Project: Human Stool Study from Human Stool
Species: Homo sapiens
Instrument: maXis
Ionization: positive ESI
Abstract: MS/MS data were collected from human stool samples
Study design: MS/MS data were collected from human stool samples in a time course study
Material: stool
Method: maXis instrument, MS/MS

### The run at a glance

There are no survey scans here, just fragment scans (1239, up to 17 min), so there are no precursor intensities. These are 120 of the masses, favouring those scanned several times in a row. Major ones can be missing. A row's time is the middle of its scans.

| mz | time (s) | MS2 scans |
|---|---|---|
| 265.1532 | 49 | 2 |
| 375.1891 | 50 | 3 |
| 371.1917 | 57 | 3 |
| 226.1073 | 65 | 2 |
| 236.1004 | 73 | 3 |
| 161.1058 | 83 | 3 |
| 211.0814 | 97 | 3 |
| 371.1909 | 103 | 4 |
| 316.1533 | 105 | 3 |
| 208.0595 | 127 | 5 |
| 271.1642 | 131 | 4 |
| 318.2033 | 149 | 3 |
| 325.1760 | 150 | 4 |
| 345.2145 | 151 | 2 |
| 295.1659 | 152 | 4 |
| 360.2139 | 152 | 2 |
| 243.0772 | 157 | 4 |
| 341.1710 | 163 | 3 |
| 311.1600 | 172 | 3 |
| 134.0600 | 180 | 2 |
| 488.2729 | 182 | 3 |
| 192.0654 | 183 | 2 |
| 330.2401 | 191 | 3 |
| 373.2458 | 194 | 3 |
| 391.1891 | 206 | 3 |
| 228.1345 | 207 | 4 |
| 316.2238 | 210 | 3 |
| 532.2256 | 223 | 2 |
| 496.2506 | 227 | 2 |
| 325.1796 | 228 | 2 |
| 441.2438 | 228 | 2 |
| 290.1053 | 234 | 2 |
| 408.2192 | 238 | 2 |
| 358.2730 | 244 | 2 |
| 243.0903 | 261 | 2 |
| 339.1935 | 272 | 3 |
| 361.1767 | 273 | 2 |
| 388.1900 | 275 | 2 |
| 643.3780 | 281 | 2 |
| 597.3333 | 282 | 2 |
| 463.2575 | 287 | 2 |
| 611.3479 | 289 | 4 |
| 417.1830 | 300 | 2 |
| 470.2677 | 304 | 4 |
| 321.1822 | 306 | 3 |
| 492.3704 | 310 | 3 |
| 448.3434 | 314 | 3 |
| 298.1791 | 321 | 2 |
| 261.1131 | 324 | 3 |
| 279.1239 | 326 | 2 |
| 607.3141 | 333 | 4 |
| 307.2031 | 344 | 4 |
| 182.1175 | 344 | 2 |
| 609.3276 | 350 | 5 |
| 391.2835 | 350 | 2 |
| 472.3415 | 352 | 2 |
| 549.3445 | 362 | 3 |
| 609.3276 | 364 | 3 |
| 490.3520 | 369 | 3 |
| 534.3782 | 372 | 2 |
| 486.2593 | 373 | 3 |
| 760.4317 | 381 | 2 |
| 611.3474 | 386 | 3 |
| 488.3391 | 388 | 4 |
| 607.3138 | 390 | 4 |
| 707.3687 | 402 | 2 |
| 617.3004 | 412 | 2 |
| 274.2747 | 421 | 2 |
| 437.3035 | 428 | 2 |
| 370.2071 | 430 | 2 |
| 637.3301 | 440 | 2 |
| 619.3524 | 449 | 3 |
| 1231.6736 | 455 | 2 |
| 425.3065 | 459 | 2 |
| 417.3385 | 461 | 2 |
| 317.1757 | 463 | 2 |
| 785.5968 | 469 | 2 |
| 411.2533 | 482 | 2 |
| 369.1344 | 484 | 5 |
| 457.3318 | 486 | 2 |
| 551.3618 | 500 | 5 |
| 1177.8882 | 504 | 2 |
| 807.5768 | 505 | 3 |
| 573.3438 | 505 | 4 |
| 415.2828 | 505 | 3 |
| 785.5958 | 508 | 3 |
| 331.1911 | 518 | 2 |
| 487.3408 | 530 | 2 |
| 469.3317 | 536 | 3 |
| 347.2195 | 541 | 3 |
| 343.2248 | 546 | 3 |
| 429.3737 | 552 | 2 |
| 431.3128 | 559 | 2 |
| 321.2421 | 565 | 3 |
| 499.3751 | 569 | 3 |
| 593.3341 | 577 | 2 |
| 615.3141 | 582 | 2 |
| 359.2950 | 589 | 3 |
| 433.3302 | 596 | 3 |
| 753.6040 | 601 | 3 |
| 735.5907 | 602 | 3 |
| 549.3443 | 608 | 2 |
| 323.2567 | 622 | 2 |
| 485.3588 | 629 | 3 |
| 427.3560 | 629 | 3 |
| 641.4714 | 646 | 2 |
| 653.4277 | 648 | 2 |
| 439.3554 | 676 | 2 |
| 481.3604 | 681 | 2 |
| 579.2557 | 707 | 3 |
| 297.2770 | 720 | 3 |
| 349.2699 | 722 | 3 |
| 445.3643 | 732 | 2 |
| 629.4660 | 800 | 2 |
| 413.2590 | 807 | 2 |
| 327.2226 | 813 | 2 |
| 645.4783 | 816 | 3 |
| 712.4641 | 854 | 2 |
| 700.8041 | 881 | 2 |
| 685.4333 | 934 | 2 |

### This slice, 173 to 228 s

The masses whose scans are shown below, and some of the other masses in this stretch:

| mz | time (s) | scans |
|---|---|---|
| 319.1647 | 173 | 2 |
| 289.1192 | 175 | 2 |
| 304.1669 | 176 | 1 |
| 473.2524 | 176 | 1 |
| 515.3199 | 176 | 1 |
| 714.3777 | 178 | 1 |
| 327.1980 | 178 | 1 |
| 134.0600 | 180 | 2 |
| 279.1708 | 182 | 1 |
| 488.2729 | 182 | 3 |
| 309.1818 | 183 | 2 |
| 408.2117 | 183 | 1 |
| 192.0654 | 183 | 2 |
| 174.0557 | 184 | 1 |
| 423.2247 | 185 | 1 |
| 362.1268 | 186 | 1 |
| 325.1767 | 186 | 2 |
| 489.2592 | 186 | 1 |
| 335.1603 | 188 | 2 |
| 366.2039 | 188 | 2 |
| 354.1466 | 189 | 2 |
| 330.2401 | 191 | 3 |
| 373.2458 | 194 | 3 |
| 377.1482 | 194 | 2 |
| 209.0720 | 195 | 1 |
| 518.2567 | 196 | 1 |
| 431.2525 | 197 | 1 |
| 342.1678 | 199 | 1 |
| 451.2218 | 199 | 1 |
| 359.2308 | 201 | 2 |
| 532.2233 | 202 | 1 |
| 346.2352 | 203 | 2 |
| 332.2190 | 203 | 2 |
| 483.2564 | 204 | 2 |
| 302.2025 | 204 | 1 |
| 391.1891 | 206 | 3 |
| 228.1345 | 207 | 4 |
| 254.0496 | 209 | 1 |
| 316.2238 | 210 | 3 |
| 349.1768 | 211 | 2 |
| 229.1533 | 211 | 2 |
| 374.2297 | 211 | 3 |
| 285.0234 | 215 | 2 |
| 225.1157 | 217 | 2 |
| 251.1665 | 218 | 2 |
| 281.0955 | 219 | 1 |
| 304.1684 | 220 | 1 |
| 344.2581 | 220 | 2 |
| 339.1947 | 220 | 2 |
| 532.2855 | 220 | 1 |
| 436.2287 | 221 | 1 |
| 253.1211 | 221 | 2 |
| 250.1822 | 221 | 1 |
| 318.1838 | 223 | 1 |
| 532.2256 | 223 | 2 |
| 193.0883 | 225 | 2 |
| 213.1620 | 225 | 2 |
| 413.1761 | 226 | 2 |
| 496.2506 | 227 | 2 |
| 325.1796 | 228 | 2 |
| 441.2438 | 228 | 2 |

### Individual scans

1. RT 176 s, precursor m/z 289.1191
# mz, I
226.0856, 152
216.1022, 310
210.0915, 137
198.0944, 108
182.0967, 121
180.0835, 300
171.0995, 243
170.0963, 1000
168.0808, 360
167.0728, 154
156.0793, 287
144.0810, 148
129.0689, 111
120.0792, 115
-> Ion C15H17N2O4+, likely [M+H]+ of C15H16N2O4; structure open.
Structure candidates for C15H16N2O4 [M+H]+, most likely first:
- O=C(O)CCC1NC(C(=O)O)Cc2c1[nH]c1ccccc21: 0.49
- O=C(O)CCC1(C(=O)O)NCCc2c1[nH]c1ccccc21: 0.09
- not listed: 0.42
Fragment ions:
- m/z 226.0856 C14H12NO2+
- m/z 216.1022 C13H14NO2+
- m/z 210.0915 C14H12NO+
- m/z 182.0967 C13H12N+
- m/z 170.0963 C12H12N+
- m/z 168.0808 C12H10N+
- m/z 156.0793 C11H10N+
- m/z 144.0810 C10H10N+
- m/z 129.0689 C10H9+
- m/z 120.0792 C8H10N+

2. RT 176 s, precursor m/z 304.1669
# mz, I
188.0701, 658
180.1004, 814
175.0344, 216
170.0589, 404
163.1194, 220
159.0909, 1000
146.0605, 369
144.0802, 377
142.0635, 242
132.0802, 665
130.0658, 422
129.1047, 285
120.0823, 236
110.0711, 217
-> [M+H]+ of C16H21N3O3; a weak lead is Val-trp, CC(C)C(N)C(=O)NC(Cc1c[nH]c2ccccc12)C(=O)O or something close to it.
Fragment ions:
- m/z 188.0701 C11H10NO2+
- m/z 180.1004 C10H14NO2+
- m/z 170.0589 C11H8NO+
- m/z 159.0909 C10H11N2+
- m/z 146.0605 C9H8NO+
- m/z 144.0802 C10H10N+
- m/z 142.0635 C10H8N+
- m/z 132.0802 C9H10N+
- m/z 130.0658 C9H8N+
- m/z 120.0823 C8H10N+
- m/z 110.0711 C5H8N3+

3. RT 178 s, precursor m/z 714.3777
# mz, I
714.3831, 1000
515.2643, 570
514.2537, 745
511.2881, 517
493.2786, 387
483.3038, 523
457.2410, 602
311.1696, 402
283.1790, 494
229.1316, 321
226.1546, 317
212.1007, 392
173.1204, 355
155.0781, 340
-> Ion C30H52N9O11+, likely [M+H]+ of C30H51N9O11; structure open. A better scan would help confirm this.

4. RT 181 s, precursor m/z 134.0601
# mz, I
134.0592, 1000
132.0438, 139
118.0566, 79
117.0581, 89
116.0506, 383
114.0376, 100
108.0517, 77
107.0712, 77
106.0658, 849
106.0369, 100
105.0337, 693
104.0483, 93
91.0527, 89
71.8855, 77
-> Ion C8H8NO+, likely [M+H]+ of C8H7NO; structure open.
Structure candidates for C8H7NO [M+H]+, most likely first:
- 2-Oxindole, O=C1Cc2ccccc2N1: 0.21
- 5-hydroxyindole, Oc1ccc2[nH]ccc2c1: 0.06
- 2H-1,2-benzoxazine, C1=Cc2ccccc2ON1: 0.04
- 4-Hydroxyindole, Oc1cccc2[nH]ccc12: 0.03
- not listed: 0.66
Fragment ions:
- m/z 134.0592 C8H8NO+ (precursor)
- m/z 116.0506 C8H6N+
- m/z 106.0658 C7H8N+
- m/z 105.0337 C7H5O+
- m/z 104.0483 C7H6N+
- m/z 91.0527 C7H7+

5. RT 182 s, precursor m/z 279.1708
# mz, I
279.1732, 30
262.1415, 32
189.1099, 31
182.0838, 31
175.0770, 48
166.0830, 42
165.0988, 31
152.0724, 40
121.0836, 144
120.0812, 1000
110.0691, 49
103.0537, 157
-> [M+H]+ of C15H22N2O3; a weak lead is 2-[[(2S)-2-amino-3-phenylpropanoyl]amino]hexanoic acid, CCCCC(NC(=O)C(N)Cc1ccccc1)C(=O)O or something close to it. Class: Carboxylic acids and derivatives.
Fragment ions:
- m/z 279.1732 C15H23N2O3+ (precursor)
- m/z 175.0770 C11H11O2+
- m/z 120.0812 C8H10N+
- m/z 103.0537 C8H7+

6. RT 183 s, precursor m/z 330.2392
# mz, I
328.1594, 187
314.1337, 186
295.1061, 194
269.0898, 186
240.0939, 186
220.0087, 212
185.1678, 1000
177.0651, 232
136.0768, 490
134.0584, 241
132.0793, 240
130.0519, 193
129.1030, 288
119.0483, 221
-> Best ion formula, uncertain: C16H32N3O4+. A better scan would help confirm this. Some main peaks are unassigned, so the spectrum may be mixed.

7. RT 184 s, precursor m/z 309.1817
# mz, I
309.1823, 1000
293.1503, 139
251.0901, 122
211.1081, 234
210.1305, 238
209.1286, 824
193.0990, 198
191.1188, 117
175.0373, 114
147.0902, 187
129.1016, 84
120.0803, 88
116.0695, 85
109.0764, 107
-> Best ion formula, uncertain: C16H25N2O4+.
Fragment ions:
- m/z 309.1823 C16H25N2O4+ (precursor)
- m/z 293.1503 C15H21N2O4+
- m/z 211.1081 C10H15N2O3+
- m/z 209.1286 C11H17N2O2+
- m/z 191.1188 C11H15N2O+
- m/z 147.0902 C9H11N2+
- m/z 129.1016 C6H13N2O+
- m/z 120.0803 C8H10N+
- m/z 116.0695 C5H10NO2+
- m/z 109.0764 C6H9N2+

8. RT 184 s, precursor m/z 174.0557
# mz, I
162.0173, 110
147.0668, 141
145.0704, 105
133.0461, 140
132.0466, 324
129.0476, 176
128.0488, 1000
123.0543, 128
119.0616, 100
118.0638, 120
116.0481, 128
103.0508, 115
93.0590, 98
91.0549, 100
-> Ion C10H8NO2+, likely [M+H]+ of C10H7NO2; structure open.
Structure candidates for C10H7NO2 [M+H]+, most likely first:
- 1-Nitroso-2-naphthol, O=Nc1c(O)ccc2ccccc12: 0.34
- 2-quinolinecarboxylic acid, O=C(O)c1ccc2ccccc2n1: 0.13
- not listed: 0.53
Fragment ions:
- m/z 128.0488 C9H6N+
- m/z 118.0638 C8H8N+
- m/z 116.0481 C8H6N+
- m/z 91.0549 C7H7+

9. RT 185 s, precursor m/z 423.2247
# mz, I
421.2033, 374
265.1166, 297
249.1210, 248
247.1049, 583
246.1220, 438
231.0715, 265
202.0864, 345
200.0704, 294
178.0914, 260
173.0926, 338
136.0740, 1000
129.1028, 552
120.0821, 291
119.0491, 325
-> Ion C20H31N4O6+, likely [M+H]+ of C20H30N4O6; structure open. A better scan would help confirm this.
Structure candidates for C20H30N4O6 [M+H]+, most likely first:
- Gln-Tyr-Leu, CC(C)CC(NC(=O)C(Cc1ccc(O)cc1)NC(=O)C(N)CCC(N)=O)C(=O)O: 0.07
- Tyr-Gln-Leu, CC(C)CC(NC(=O)C(CCC(N)=O)NC(=O)C(N)Cc1ccc(O)cc1)C(=O)O: 0.07
- Tyr-Gln-Ile, CCC(C)C(NC(=O)C(CCC(N)=O)NC(=O)C(N)Cc1ccc(O)cc1)C(=O)O: 0.04
- Gln-Tyr-Ile, CCC(C)C(NC(=O)C(Cc1ccc(O)cc1)NC(=O)C(N)CCC(N)=O)C(=O)O: 0.03
- not listed: 0.79
Fragment ions:
- m/z 246.1220 C13H16N3O2+
- m/z 231.0715 C7H11N4O5+
- m/z 202.0864 C12H12NO2+
- m/z 200.0704 C12H10NO2+
- m/z 173.0926 C7H13N2O3+
- m/z 129.1028 C6H13N2O+
- m/z 120.0821 C8H10N+
- m/z 119.0491 C8H7O+

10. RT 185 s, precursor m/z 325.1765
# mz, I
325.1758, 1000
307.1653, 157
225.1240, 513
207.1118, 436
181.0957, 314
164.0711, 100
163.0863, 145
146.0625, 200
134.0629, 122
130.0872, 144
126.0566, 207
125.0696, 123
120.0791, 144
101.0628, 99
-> Ion C16H25N2O5+, likely [M+H]+ of C16H24N2O5; structure open. A better scan would help confirm this.
Structure candidates for C16H24N2O5 [M+H]+, most likely first:
- CC(C)(C)OC(=O)N1C(=O)CCC2(CNCC3(CC3)OC2)C1=O: 0.11
- not listed: 0.89
Fragment ions:
- m/z 307.1653 C16H23N2O4+
- m/z 225.1240 C11H17N2O3+
- m/z 207.1118 C11H15N2O2+
- m/z 181.0957 C9H13N2O2+
- m/z 164.0711 C9H10NO2+
- m/z 163.0863 C9H11N2O+
- m/z 130.0872 C6H12NO2+
- m/z 126.0566 C6H8NO2+
- m/z 125.0696 C6H9N2O+
- m/z 120.0791 C8H10N+

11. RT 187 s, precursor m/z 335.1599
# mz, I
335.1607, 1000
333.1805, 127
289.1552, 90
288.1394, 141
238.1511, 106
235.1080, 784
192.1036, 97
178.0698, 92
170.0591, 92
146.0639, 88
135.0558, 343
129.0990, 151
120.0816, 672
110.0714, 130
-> Best ion formula, uncertain: C17H23N2O5+. This ion alone may not settle the call.
Fragment ions:
- m/z 335.1607 C17H23N2O5+ (precursor)
- m/z 289.1552 C16H21N2O3+
- m/z 235.1080 C12H15N2O3+
- m/z 192.1036 C11H14NO2+
- m/z 178.0698 C6H12NO5+
- m/z 170.0591 C11H8NO+
- m/z 135.0558 C7H7N2O+
- m/z 120.0816 C8H10N+

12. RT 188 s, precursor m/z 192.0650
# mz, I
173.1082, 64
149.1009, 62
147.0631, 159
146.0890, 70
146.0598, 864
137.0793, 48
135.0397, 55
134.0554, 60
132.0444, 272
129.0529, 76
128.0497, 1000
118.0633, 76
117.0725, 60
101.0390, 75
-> Likely (2-oxo-2,3-dihydro-1H-indol-3-yl)acetic acid, O=C(O)CC1C(O)=Nc2ccccc21 (C10H9NO3, [M+H]+).
Structure candidates for C10H9NO3 [M+H]+, most likely first:
- (2-oxo-2,3-dihydro-1H-indol-3-yl)acetic acid, O=C(O)CC1C(O)=Nc2ccccc21: 0.83
- not listed: 0.17
Fragment ions:
- m/z 146.0598 C9H8NO+
- m/z 132.0444 C8H6NO+ from *C1C(O)=Nc2ccccc21
- m/z 128.0497 C9H6N+
- m/z 118.0633 C8H8N+
- m/z 101.0390 C8H5+

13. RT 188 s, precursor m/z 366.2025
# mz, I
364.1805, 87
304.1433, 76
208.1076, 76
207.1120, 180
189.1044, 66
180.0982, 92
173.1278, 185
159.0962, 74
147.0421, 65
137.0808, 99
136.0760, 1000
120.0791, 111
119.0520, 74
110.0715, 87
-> Ion C18H28N3O5+, likely [M+H]+ of C18H27N3O5; structure open. A better scan would help confirm this.
Fragment ions:
- m/z 208.1076 C10H14N3O2+
- m/z 207.1120 C11H15N2O2+
- m/z 180.0982 C5H14N3O4+
- m/z 173.1278 C8H17N2O2+
- m/z 136.0760 C8H10NO+
- m/z 120.0791 C8H10N+
- m/z 110.0715 C5H8N3+

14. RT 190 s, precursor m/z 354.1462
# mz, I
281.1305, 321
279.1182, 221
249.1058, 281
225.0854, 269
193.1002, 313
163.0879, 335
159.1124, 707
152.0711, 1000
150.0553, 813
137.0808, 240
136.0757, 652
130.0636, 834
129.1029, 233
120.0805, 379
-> Ion C19H20N3O4+, likely [M+H]+ of C19H19N3O4; structure open. A better scan would help confirm this.
Structure candidates for C19H19N3O4 [M+H]+, most likely first:
- Cc1ncc(CO)c(C2NC(C(=O)O)Cc3c2[nH]c2ccccc32)c1O: 0.33
- Cc1ncc(CO)c(C=NC(Cc2c[nH]c3ccccc23)C(=O)O)c1O: 0.07
- not listed: 0.60
Fragment ions:
- m/z 281.1305 C17H17N2O2+
- m/z 225.0854 C10H13N2O4+
- m/z 193.1002 C15H13+
- m/z 163.0879 C9H11N2O+
- m/z 152.0711 C8H10NO2+
- m/z 150.0553 C8H8NO2+
- m/z 136.0757 C8H10NO+
- m/z 130.0636 C9H8N+
- m/z 129.1029 C6H13N2O+
- m/z 120.0805 C8H10N+

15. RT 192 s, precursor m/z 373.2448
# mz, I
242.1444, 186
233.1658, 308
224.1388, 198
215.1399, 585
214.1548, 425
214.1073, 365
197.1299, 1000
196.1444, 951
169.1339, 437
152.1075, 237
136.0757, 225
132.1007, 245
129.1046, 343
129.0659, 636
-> Ion C17H33N4O5+, likely [M+H]+ of C17H32N4O5; structure open.
Fragment ions:
- m/z 233.1658 C14H21N2O+
- m/z 224.1388 C11H18N3O2+
- m/z 215.1399 C10H19N2O3+
- m/z 214.1548 C10H20N3O2+
- m/z 214.1073 C10H16NO4+
- m/z 196.1444 C10H18N3O+
- m/z 169.1339 C9H17N2O+
- m/z 152.1075 C9H14NO+
- m/z 136.0757 C8H10NO+
- m/z 132.1007 C6H14NO2+
- m/z 129.0659 C5H9N2O2+

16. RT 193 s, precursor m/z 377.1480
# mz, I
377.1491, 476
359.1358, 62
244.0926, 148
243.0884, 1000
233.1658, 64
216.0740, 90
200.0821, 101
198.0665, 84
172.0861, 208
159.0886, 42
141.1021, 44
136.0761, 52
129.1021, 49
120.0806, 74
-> Likely Riboflavin, Cc1cc2nc3c(=O)[nH]c(=O)nc-3n(CC(O)C(O)C(O)CO)c2cc1C (C17H20N4O6, [M+H]+). Class: Pteridines and derivatives.
Structure candidates for C17H20N4O6 [M+H]+, most likely first:
- Riboflavin, Cc1cc2nc3c(=O)[nH]c(=O)nc-3n(CC(O)C(O)C(O)CO)c2cc1C: 0.90
- not listed: 0.10
Fragment ions:
- m/z 377.1491 C17H21N4O6+ (precursor)
- m/z 359.1358 C17H19N4O5+
- m/z 233.1658 C14H21N2O+
- m/z 200.0821 C11H10N3O+
- m/z 198.0665 C11H8N3O+
- m/z 172.0861 C10H10N3+
- m/z 159.0886 C5H11N4O2+
- m/z 141.1021 C7H13N2O+
- m/z 136.0761 C8H10NO+
- m/z 129.1021 C6H13N2O+
- m/z 120.0806 C8H10N+

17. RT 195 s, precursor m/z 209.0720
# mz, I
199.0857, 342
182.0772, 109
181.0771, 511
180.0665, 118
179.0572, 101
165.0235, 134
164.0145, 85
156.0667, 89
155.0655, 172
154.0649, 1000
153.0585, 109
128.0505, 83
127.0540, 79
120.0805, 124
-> Ion C13H9N2O+, likely [M+H]+ of C13H8N2O; structure open. A better scan would help confirm this.
Fragment ions:
- m/z 181.0771 C12H9N2+
- m/z 154.0649 C11H8N+
- m/z 128.0505 C9H6N+
- m/z 127.0540 C10H7+

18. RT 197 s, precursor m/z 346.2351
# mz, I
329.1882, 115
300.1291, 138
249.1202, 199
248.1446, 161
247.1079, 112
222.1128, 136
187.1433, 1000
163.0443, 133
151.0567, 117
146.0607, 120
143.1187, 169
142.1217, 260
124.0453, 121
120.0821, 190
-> Best ion formula, uncertain: C21H32NO3+. A better scan would help confirm this. Some main peaks are unassigned, so the spectrum may be mixed.

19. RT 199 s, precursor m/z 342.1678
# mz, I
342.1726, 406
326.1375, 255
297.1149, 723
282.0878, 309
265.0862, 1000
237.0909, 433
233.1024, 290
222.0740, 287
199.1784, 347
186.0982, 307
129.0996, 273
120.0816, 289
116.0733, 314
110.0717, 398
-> Best ion formula, uncertain: C20H24NO4+.
Fragment ions:
- m/z 342.1726 C20H24NO4+ (precursor)
- m/z 326.1375 C19H20NO4+
- m/z 297.1149 C18H17O4+
- m/z 265.0862 C17H13O3+
- m/z 237.0909 C16H13O2+
- m/z 222.0740 C11H12NO4+
- m/z 120.0816 C8H10N+

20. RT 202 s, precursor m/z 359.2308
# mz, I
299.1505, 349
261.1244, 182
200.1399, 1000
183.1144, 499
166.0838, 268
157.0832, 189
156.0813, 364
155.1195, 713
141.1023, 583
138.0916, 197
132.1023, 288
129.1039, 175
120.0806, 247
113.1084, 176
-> [M+H]+ of C16H30N4O5; a weak lead is Asn-Ile-Leu, CCC(C)C(NC(=O)C(N)CC(N)=O)C(=O)NC(CC(C)C)C(=O)O or something close to it. A better scan would help confirm this.
Fragment ions:
- m/z 200.1399 C9H18N3O2+
- m/z 183.1144 C9H15N2O2+
- m/z 156.0813 C11H10N+
- m/z 155.1195 C8H15N2O+
- m/z 141.1023 C7H13N2O+
- m/z 138.0916 C8H12NO+
- m/z 132.1023 C6H14NO2+
- m/z 129.1039 C6H13N2O+
- m/z 120.0806 C8H10N+
- m/z 113.1084 C6H13N2+

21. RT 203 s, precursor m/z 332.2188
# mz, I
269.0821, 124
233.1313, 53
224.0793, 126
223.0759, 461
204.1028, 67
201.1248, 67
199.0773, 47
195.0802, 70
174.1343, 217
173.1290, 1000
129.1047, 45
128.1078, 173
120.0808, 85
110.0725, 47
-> Best ion formula, uncertain: C15H30N3O5+. A better scan would help confirm this.
Structure candidates for C15H29N3O5 [M+H]+, most likely first:
- Ser-Ile-Ile, CCC(C)C(NC(=O)C(NC(=O)C(N)CO)C(C)CC)C(=O)O: 0.10
- Ser-Leu-Leu, CC(C)CC(NC(=O)C(CC(C)C)NC(=O)C(N)CO)C(=O)O: 0.07
- Ser-Ile-Leu, CCC(C)C(NC(=O)C(N)CO)C(=O)NC(CC(C)C)C(=O)O: 0.05
- Thr-Val-Leu, CC(C)CC(NC(=O)C(NC(=O)C(N)C(C)O)C(C)C)C(=O)O: 0.05
- Thr-Val-Ile, CCC(C)C(NC(=O)C(NC(=O)C(N)C(C)O)C(C)C)C(=O)O: 0.05
- not listed: 0.68
Fragment ions:
- m/z 204.1028 C12H14NO2+
- m/z 173.1290 C8H17N2O2+
- m/z 128.1078 C7H14NO+
- m/z 120.0808 C8H10N+

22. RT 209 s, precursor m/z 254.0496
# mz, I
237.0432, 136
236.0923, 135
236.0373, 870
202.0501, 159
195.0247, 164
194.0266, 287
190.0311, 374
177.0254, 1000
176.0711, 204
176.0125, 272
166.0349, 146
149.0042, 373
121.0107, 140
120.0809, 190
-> Best ion formula, uncertain: C11H12NO4S+.
Structure candidates for C11H11NO4S [M+H]+, most likely first:
- 2-(2-carboxyphenyl)-1,3-thiazolidine-4-carboxylic acid, O=C(O)c1ccccc1C1NC(C(=O)O)CS1: 0.39
- not listed: 0.61
Fragment ions:
- m/z 236.0373 C11H10NO3S+
- m/z 202.0501 C11H8NO3+
- m/z 194.0266 C9H8NO2S+
- m/z 190.0311 C10H8NOS+
- m/z 176.0711 C10H10NO2+
- m/z 149.0042 C8H5OS+
- m/z 121.0107 C7H5S+
- m/z 120.0809 C8H10N+

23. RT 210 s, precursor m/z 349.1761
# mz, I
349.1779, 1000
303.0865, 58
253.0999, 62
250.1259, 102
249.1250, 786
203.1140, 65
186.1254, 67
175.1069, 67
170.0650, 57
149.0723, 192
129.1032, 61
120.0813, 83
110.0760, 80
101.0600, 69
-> Ion C18H25N2O5+, likely [M+H]+ of C18H24N2O5; structure open. A better scan would help confirm this.
Fragment ions:
- m/z 349.1779 C18H25N2O5+ (precursor)
- m/z 253.0999 C15H13N2O2+
- m/z 249.1250 C13H17N2O3+
- m/z 175.1069 C7H15N2O3+
- m/z 149.0723 C8H9N2O+
- m/z 129.1032 C6H13N2O+
- m/z 120.0813 C8H10N+
- m/z 101.0600 C5H9O2+

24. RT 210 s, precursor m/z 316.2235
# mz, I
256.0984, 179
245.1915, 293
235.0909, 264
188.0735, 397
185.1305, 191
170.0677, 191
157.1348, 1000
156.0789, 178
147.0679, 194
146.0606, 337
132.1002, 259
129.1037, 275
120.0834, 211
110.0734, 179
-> Best ion formula, uncertain: C15H30N3O4+. A better scan would help confirm this.

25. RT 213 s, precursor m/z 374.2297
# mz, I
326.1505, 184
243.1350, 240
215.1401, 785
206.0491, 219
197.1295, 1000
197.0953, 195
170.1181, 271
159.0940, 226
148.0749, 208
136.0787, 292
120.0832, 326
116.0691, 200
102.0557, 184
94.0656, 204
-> Ion C17H32N3O6+, likely [M+H]+ of C17H31N3O6; structure open. A better scan would help confirm this.
Fragment ions:
- m/z 215.1401 C10H19N2O3+
- m/z 197.1295 C10H17N2O2+
- m/z 197.0953 C14H13O+
- m/z 170.1181 C9H16NO2+
- m/z 148.0749 C9H10NO+
- m/z 116.0691 C5H10NO2+
- m/z 102.0557 C4H8NO2+
- m/z 94.0656 C6H8N+

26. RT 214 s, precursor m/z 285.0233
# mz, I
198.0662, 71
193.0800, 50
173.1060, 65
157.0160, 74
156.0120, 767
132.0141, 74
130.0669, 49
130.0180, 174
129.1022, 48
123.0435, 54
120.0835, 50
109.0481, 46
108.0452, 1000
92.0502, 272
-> Likely Sulfachloropyridazine, Nc1ccc(S(=O)(=O)Nc2ccc(Cl)nn2)cc1 (C10H9ClN4O2S, [M+H]+). Class: Benzene and substituted derivatives.
Structure candidates for C10H9ClN4O2S [M+H]+, most likely first:
- Sulfachloropyridazine, Nc1ccc(S(=O)(=O)Nc2ccc(Cl)nn2)cc1: 0.79
- Sulfaclozine, Nc1ccc(S(=O)(=O)Nc2cncc(Cl)n2)cc1: 0.06
- not listed: 0.15
Fragment ions:
- m/z 156.0120 C6H6NO2S+ from *S(=O)(=O)c1ccc(N)cc1
- m/z 130.0669 C9H8N+
- m/z 108.0452 C6H6NO+
- m/z 92.0502 C6H6N+ from *c1ccc(N)cc1

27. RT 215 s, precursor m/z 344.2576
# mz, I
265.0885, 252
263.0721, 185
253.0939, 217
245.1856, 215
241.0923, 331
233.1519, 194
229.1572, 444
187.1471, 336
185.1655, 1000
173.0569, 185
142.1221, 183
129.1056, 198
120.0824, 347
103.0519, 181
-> Ion C17H34N3O4+, likely [M+H]+ of C17H33N3O4; structure open. A better scan would help confirm this.
Structure candidates for C17H33N3O4 [M+H]+, most likely first:
- Val-Ile-Ile, CCC(C)C(NC(=O)C(NC(=O)C(N)C(C)C)C(C)CC)C(=O)O: 0.23
- Val-Leu-Ile, CCC(C)C(NC(=O)C(CC(C)C)NC(=O)C(N)C(C)C)C(=O)O: 0.12
- Val-Ile-Leu, CCC(C)C(NC(=O)C(N)C(C)C)C(=O)NC(CC(C)C)C(=O)O: 0.05
- Val-Leu-Leu, CC(C)CC(NC(=O)C(CC(C)C)NC(=O)C(N)C(C)C)C(=O)O: 0.03
- not listed: 0.57
Fragment ions:
- m/z 245.1856 C12H25N2O3+
- m/z 229.1572 C16H21O+
- m/z 187.1471 C14H19+
- m/z 185.1655 C10H21N2O+
- m/z 173.0569 C6H9N2O4+
- m/z 142.1221 C8H16NO+
- m/z 120.0824 C8H10N+
- m/z 103.0519 C3H7N2O2+

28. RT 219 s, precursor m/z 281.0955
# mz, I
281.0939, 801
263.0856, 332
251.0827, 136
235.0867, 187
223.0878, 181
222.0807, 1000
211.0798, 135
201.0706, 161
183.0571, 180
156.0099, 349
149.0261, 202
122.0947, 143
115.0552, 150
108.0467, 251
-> Best ion formula, uncertain: C16H13N2O3+. A better scan would help confirm this.

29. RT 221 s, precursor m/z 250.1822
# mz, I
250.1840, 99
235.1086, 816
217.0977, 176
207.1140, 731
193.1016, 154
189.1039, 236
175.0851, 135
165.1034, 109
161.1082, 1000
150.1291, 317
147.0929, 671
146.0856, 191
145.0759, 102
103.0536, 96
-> Best ion formula, uncertain: C15H24NO2+. A better scan would help confirm this. Some main peaks are unassigned, so the spectrum may be mixed.

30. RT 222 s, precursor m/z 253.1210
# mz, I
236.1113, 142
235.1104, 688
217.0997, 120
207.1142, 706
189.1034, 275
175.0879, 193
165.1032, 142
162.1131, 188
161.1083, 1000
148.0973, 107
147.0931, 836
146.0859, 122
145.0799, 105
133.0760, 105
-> Ion C12H17N2O4+, likely [M+H]+ of C12H16N2O4; structure open.
Structure candidates for C12H16N2O4 [M+H]+, most likely first:
- 3-ethyl-2,5-pyrazinedipropanoic acid, CCc1nc(CCC(=O)O)cnc1CCC(=O)O: 0.43
- Cc1nc(CCC(=O)O)c(C)nc1CCC(=O)O: 0.11
- O=C(O)CCCc1cnc(CCCC(=O)O)cn1 (in silico): 0.03
- not listed: 0.43
Fragment ions:
- m/z 207.1142 C11H15N2O2+
- m/z 189.1034 C11H13N2O+
- m/z 175.0879 C10H11N2O+
- m/z 165.1032 C9H13N2O+
- m/z 161.1083 C10H13N2+
- m/z 147.0931 C9H11N2+
- m/z 133.0760 C8H9N2+

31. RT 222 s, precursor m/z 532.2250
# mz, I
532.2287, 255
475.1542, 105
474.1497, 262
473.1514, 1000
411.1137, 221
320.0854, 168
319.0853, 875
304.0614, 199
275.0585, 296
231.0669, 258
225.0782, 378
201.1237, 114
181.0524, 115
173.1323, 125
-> Ion C27H34NO10+, likely [M]+ of C27H34NO10; structure open. Some main peaks are unassigned, so the spectrum may be mixed.

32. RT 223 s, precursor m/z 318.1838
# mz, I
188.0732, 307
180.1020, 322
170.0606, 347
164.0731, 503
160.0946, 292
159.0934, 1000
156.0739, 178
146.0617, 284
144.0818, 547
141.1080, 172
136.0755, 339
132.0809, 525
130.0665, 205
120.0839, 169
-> Best ion formula, uncertain: C17H24N3O3+.
Fragment ions:
- m/z 180.1020 C10H14NO2+
- m/z 170.0606 C11H8NO+
- m/z 159.0934 C10H11N2+
- m/z 146.0617 C9H8NO+
- m/z 144.0818 C10H10N+
- m/z 136.0755 C8H10NO+
- m/z 132.0809 C9H10N+
- m/z 130.0665 C9H8N+

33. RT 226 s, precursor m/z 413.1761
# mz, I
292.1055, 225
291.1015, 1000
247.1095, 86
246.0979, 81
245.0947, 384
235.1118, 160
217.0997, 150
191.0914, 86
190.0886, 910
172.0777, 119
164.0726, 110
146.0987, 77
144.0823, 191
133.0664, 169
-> Ion C22H25N2O6+, likely [M+H]+ of C22H24N2O6; structure open.
Structure candidates for C22H24N2O6 [M+H]+, most likely first:
- O=C(O)CN1C(=O)C(NC(CC(O)c2ccccc2)C(=O)O)CCc2ccccc21 (in silico): 0.21
- not listed: 0.79
Fragment ions:
- m/z 291.1015 C19H15O3+
- m/z 235.1118 C17H15O+
- m/z 217.0997 C17H13+
- m/z 144.0823 C10H10N+
- m/z 133.0664 C9H9O+

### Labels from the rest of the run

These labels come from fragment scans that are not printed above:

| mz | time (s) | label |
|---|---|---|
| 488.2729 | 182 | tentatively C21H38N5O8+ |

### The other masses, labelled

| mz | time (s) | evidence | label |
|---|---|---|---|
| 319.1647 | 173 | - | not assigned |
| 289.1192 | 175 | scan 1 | probably C15H16N2O4 [M+H]+ |
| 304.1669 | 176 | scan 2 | tentatively Val-trp or an isomer, C16H21N3O3 [M+H]+ |
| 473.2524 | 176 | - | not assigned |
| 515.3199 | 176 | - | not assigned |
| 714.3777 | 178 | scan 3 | probably C30H51N9O11 [M+H]+ |
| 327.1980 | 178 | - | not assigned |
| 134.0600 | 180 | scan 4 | probably C8H7NO [M+H]+ |
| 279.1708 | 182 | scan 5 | tentatively 2-[[(2S)-2-amino-3-phenylpropanoyl]amino]hexanoic acid or an isomer, C15H22N2O3 [M+H]+ |
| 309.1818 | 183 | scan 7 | tentatively C16H25N2O4+ |
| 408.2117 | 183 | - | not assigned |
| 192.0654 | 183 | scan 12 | likely (2-oxo-2,3-dihydro-1H-indol-3-yl)acetic acid, C10H9NO3 [M+H]+ |
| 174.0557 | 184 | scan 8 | probably C10H7NO2 [M+H]+ |
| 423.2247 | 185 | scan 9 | probably C20H30N4O6 [M+H]+ |
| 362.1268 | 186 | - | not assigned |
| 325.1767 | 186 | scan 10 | probably C16H24N2O5 [M+H]+ |
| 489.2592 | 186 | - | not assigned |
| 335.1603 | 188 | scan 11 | tentatively C17H23N2O5+ |
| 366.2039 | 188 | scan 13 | probably C18H27N3O5 [M+H]+ |
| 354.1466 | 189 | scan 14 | probably C19H19N3O4 [M+H]+ |
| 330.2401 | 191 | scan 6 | tentatively C16H32N3O4+ (the spectrum may be mixed) |
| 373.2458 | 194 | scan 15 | probably C17H32N4O5 [M+H]+ |
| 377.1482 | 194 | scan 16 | likely Riboflavin, C17H20N4O6 [M+H]+ |
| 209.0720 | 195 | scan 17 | probably C13H8N2O [M+H]+ |
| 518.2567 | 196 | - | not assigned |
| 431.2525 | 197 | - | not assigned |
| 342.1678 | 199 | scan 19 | tentatively C20H24NO4+ |
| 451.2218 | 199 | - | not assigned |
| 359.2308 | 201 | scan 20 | tentatively Asn-Ile-Leu or an isomer, C16H30N4O5 [M+H]+ |
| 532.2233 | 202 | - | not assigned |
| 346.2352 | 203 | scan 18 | tentatively C21H32NO3+ (the spectrum may be mixed) |
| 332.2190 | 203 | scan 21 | tentatively C15H30N3O5+ |
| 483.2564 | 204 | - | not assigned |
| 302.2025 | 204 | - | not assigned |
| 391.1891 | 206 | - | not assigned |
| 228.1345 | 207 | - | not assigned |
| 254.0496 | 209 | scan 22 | tentatively C11H12NO4S+ |
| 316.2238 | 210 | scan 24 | tentatively C15H30N3O4+ |
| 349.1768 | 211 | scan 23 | probably C18H24N2O5 [M+H]+ |
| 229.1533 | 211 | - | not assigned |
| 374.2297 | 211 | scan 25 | probably C17H31N3O6 [M+H]+ |
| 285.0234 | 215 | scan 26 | likely Sulfachloropyridazine, C10H9ClN4O2S [M+H]+, often an added standard |
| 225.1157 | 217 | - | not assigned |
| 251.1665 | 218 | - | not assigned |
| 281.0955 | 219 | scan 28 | tentatively C16H13N2O3+ |
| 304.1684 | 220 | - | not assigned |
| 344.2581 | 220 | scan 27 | probably C17H33N3O4 [M+H]+ |
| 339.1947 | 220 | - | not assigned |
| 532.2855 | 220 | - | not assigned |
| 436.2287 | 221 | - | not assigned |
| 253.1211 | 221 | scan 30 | probably C12H16N2O4 [M+H]+ |
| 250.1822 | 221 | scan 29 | tentatively C15H24NO2+ (the spectrum may be mixed) |
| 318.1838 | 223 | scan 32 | tentatively C17H24N3O3+ |
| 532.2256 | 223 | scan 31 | probably C27H34NO10 [M]+ (the spectrum may be mixed) |
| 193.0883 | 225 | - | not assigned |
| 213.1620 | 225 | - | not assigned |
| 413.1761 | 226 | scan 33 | probably C22H24N2O6 [M+H]+ |
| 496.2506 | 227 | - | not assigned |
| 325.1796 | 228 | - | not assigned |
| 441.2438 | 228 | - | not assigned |